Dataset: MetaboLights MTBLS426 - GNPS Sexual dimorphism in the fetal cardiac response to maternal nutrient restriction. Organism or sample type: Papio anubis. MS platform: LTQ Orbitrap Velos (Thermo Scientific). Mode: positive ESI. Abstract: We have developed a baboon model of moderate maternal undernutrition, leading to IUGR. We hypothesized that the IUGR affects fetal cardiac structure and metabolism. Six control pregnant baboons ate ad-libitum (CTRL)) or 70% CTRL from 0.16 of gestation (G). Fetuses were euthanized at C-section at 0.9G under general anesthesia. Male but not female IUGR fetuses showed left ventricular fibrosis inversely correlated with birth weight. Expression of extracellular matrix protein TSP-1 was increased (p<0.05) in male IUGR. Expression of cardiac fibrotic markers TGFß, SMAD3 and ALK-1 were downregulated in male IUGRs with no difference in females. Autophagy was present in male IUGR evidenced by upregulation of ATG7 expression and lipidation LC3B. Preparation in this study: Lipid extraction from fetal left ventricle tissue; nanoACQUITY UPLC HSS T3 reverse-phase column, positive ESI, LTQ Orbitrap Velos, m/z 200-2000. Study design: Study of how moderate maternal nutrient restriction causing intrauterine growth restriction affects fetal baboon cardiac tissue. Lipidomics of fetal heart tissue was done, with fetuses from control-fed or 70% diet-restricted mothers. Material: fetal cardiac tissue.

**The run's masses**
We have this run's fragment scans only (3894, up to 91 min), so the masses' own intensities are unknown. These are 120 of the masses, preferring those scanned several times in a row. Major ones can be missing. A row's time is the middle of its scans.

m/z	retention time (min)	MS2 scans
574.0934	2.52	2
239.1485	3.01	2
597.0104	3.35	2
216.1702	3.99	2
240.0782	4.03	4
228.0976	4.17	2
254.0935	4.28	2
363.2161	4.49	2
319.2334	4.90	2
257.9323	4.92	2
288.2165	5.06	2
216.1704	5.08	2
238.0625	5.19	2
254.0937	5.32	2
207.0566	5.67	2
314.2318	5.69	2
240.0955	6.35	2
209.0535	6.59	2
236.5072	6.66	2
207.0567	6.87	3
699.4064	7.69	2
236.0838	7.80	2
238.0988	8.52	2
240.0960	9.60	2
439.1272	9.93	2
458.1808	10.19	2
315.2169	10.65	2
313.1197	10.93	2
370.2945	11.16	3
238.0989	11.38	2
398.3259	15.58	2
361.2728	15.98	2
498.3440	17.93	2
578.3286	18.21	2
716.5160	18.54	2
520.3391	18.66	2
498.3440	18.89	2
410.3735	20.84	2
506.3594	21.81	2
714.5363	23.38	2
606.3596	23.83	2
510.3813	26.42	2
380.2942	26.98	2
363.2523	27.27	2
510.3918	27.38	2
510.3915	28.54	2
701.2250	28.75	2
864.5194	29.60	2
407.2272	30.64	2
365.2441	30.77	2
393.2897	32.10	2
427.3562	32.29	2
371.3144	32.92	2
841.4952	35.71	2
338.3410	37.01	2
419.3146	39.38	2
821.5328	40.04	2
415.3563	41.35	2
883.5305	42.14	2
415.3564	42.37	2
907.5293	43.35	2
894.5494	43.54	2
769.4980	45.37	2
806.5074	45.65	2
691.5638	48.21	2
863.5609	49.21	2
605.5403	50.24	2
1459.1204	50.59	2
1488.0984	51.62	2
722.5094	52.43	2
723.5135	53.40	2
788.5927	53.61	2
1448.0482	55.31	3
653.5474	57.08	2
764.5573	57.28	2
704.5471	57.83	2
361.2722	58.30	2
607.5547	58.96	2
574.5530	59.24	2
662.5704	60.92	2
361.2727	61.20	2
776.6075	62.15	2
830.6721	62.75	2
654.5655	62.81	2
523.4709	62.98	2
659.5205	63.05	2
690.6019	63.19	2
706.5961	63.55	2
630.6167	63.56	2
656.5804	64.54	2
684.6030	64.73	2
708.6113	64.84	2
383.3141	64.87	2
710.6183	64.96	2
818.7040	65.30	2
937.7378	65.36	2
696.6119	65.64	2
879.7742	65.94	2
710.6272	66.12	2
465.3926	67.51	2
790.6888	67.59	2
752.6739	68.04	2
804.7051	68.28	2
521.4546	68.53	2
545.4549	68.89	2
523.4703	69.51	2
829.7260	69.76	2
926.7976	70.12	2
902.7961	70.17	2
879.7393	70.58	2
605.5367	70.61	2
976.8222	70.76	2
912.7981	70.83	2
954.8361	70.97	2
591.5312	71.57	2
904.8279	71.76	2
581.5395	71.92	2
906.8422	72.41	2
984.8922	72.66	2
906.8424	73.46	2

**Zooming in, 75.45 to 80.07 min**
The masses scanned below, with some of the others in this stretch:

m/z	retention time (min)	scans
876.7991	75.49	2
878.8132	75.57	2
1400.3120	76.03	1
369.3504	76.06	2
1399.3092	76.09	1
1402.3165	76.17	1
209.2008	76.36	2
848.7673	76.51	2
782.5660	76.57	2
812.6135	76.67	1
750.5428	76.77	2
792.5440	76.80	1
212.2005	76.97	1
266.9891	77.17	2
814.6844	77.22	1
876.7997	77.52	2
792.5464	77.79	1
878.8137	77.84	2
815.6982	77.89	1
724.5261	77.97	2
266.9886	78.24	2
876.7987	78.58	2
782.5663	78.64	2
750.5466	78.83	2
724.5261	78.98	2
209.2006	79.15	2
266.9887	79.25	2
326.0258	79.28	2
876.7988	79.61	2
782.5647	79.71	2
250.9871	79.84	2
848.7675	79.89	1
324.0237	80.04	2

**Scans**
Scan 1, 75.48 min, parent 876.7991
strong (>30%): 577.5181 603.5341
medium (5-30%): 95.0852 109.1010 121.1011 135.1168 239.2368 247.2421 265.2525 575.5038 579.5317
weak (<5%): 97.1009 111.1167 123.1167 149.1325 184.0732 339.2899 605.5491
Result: triacylglycerol; TG 52:2; C55H102O6; [M+NH4]+.
Peak formulas, by exact mass:
95.0852 C7H11+
97.1009 C7H13+
109.1010 C8H13+
121.1011 C9H13+
123.1167 C9H15+
135.1168 C10H15+
239.2368 C16H31O+
247.2421 C18H31+
265.2525 C18H33O+
575.5038 C37H67O4+
577.5181 C37H69O4+
579.5317 C37H71O4+
603.5341 C39H71O4+
605.5491 C39H73O4+

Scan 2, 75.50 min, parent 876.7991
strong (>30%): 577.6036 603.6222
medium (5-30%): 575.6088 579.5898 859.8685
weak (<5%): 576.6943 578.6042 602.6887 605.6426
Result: The ion is C55H106NO6+. This scan alone may not settle the call.

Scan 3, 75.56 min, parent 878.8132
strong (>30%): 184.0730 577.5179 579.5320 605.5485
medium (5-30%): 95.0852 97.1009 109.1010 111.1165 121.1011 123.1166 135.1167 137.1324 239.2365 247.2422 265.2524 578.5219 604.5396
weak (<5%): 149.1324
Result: Level 3: TG 52:1 | C55H104O6 | [M+NH4]+. Only the total of carbons and double bonds is known.
Peak formulas, by exact mass:
95.0852 C7H11+
97.1009 C7H13+
109.1010 C8H13+
111.1165 C8H15+
121.1011 C9H13+
123.1166 C9H15+
135.1167 C10H15+
137.1324 C10H17+
149.1324 C11H17+
239.2365 C16H31O+
247.2422 C18H31+
265.2524 C18H33O+
577.5179 C37H69O4+
579.5320 C37H71O4+
604.5396 C39H72O4+•
605.5485 C39H73O4+

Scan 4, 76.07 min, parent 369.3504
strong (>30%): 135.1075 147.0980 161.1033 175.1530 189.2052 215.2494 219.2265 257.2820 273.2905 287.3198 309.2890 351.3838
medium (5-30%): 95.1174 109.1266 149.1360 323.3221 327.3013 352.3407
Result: The ion is C27H45+. This scan alone may not settle the call. Some main peaks are unassigned, so the spectrum may be mixed.

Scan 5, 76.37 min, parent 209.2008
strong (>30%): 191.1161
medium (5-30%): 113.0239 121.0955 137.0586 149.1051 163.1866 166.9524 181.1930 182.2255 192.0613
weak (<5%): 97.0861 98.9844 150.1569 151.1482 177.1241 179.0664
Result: The ion is C13H25N2+. This scan alone may not settle the call. Some main peaks are unassigned, so the spectrum may be mixed.

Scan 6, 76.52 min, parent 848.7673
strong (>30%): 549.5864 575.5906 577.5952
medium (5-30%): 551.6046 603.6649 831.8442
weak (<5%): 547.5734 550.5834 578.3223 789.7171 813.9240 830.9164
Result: The ion is C53H102NO6+. This scan alone may not settle the call.

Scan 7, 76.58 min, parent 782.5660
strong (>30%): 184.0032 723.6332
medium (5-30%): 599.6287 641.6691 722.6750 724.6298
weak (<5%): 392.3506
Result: Best ion formula, uncertain: C44H81NO8P+. This scan alone may not settle the call. Some main peaks are unassigned, so the spectrum may be mixed.

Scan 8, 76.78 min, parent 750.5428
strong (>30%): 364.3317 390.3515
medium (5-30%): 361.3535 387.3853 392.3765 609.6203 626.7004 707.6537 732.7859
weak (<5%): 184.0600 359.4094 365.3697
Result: The ion is C43H77NO7P+. This scan alone may not settle the call.

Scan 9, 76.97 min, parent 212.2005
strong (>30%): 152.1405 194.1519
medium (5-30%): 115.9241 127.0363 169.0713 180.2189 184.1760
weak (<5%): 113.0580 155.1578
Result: Best ion formula, uncertain: C13H26NO+. Some main peaks are unassigned, so the spectrum may be mixed.

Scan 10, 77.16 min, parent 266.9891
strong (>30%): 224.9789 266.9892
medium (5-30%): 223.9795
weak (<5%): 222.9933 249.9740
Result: Reads as inorganic or metal-containing ion. Estimated probability 0.80.

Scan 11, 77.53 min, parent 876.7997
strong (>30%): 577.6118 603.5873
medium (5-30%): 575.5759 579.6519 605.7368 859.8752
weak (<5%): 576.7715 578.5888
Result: The ion is C55H106NO6+. This scan alone may not settle the call.

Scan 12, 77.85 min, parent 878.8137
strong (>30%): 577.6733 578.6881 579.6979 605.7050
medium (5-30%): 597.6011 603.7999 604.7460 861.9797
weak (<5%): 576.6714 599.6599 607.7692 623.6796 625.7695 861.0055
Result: The ion is C55H108NO6+. This scan alone may not settle the call.

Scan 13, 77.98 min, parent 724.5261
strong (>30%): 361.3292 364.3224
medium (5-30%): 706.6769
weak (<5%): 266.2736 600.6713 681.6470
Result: The ion is C41H75NO7P+. Estimated probability 0.98. Likely class: Glycerophospholipids. This scan alone may not settle the call.
Peak formulas, by exact mass:
361.3292 C21H45O4+
364.3224 C23H42NO2+

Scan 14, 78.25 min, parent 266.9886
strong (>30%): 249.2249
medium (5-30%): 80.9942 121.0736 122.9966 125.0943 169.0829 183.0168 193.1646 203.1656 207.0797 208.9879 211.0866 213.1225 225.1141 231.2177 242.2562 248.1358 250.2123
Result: Reads as inorganic or metal-containing ion. This scan alone may not settle the call. Estimated probability 0.78.

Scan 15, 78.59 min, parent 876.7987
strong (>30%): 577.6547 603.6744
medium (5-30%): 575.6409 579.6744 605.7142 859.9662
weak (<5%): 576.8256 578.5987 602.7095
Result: Best ion formula, uncertain: C55H106NO6+.

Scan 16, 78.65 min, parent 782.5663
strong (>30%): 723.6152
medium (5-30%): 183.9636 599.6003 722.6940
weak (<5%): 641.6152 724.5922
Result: The ion is C42H82NNaO8P+. This scan alone may not settle the call. Some main peaks are unassigned, so the spectrum may be mixed.

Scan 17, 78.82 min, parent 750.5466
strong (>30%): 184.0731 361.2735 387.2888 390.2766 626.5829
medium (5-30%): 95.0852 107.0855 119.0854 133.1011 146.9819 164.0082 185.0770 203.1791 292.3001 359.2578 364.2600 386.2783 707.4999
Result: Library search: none. Formula: undetermined. Low-mass fragments fit 133.1011 C10H13+, 119.0854 C9H11+, 107.0855 C8H11+, 95.0852 C7H11+.

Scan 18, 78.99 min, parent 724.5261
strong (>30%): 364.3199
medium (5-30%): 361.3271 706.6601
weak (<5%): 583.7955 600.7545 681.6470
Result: The ion is C41H75NO7P+. This scan alone may not settle the call. Estimated probability 0.98.
Peak formulas, by exact mass:
364.3199 C23H42NO2+

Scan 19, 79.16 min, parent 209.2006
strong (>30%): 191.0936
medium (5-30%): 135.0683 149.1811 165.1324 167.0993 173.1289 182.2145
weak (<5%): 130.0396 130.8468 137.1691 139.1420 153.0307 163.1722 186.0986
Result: The ion is C13H25N2+. This scan alone may not settle the call. Some main peaks are unassigned, so the spectrum may be mixed.

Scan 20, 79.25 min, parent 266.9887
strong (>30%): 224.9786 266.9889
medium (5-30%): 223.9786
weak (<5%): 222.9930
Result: Reads as inorganic or metal-containing ion. Estimated probability 0.80.

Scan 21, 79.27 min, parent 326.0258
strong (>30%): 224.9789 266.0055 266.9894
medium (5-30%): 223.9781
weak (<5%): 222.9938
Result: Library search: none. Ranked ion formulas (unconfirmed): C12H12N3O4S2+, score 0.74. The first would be C12H11N3O4S2 as [M+H]+. Under C12H12N3O4S2+: assigned ions: 266.9894 C10H7N2O3S2+, 266.0055 C10H8N3O2S2+, 224.9789 C8H5N2O2S2+, 223.9781 C4H6N3O4S2+. Mass differences fit C2H4O2 to 266.0055.

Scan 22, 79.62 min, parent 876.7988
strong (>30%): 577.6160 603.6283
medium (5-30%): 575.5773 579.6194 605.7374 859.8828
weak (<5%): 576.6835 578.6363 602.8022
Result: The ion is C55H106NO6+. This scan alone may not settle the call. Estimated probability 0.98.
Peak formulas, by exact mass:
575.5773 C39H75O2+

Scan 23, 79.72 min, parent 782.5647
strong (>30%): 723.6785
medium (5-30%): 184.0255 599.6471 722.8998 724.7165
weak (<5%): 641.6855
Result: Best ion formula, uncertain: C44H81NO8P+. This scan alone may not settle the call. Some main peaks are unassigned, so the spectrum may be mixed.

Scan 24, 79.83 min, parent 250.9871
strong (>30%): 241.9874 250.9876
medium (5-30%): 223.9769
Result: Reads as inorganic or metal-containing ion. Estimated probability 0.80.

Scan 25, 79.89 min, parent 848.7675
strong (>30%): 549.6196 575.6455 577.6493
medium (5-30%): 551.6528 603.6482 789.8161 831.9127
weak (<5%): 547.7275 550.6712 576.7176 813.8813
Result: Best ion formula, uncertain: C53H102NO6+. Estimated probability 0.79.
Peak formulas, by exact mass:
575.6455 C41H83+

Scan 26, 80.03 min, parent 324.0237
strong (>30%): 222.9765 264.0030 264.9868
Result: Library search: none. Ranked ion formulas (unconfirmed): C15H9ClF2NO3+, score 0.81. The first would be C15H8ClF2NO3 as [M+H]+. Under C15H9ClF2NO3+: assigned product ions: 264.9868 C13H4ClF2O2+, 264.0030 C13H5ClF2NO+. Mass differences fit C2H4O2 to 264.0030.

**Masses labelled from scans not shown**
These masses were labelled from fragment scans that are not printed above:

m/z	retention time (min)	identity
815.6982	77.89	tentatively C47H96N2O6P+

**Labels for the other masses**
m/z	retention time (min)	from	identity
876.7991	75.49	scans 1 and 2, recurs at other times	TG 52:2, C55H102O6 [M+NH4]+ (perhaps background, or a peak's tail)
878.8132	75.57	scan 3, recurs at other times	TG 52:1, C55H104O6 [M+NH4]+ (perhaps background, or a peak's tail)
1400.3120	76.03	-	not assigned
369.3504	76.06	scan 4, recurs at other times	probably C27H45+ (the spectrum may be mixed) (perhaps background, or a peak's tail)
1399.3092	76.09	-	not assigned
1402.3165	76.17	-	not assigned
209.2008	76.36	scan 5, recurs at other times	probably C13H25N2+ (the spectrum may be mixed) (perhaps background, or a peak's tail)
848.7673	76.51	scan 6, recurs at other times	probably C53H102NO6+ (perhaps background, or a peak's tail)
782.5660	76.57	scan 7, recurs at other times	tentatively C44H81NO8P+ (the spectrum may be mixed) (perhaps background, or a peak's tail)
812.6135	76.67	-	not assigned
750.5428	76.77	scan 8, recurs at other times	probably C43H77NO7P+ (perhaps background, or a peak's tail)
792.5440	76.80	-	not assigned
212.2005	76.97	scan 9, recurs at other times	tentatively C13H26NO+ (the spectrum may be mixed) (perhaps background, or a peak's tail)
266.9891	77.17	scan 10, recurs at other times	probably an inorganic or metal-containing ion (perhaps background, or a peak's tail)
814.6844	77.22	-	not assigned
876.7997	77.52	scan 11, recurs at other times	probably C55H106NO6+ (perhaps background, or a peak's tail)
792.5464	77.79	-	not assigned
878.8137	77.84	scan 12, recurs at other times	probably C55H108NO6+ (perhaps background, or a peak's tail)
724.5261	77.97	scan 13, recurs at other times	probably C41H75NO7P+ (perhaps background, or a peak's tail)
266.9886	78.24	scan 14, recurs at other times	probably an inorganic or metal-containing ion (perhaps background, or a peak's tail)
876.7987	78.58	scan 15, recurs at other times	tentatively C55H106NO6+ (perhaps background, or a peak's tail)
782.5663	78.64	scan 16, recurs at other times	probably C42H82NNaO8P+ (the spectrum may be mixed) (perhaps background, or a peak's tail)
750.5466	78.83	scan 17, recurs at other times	not assigned (perhaps background, or a peak's tail)
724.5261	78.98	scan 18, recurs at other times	probably C41H75NO7P+ (perhaps background, or a peak's tail)
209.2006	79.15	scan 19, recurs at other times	probably C13H25N2+ (the spectrum may be mixed) (perhaps background, or a peak's tail)
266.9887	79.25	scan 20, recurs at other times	probably an inorganic or metal-containing ion (perhaps background, or a peak's tail)
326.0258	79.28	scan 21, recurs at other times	not assigned (perhaps background, or a peak's tail)
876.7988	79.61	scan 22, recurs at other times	probably C55H106NO6+ (perhaps background, or a peak's tail)
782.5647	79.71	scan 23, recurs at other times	tentatively C44H81NO8P+ (the spectrum may be mixed) (perhaps background, or a peak's tail)
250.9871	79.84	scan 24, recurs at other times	probably an inorganic or metal-containing ion (perhaps background, or a peak's tail)
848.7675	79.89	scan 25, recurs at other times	tentatively C53H102NO6+ (perhaps background, or a peak's tail)
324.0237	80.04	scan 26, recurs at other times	not assigned (perhaps background, or a peak's tail)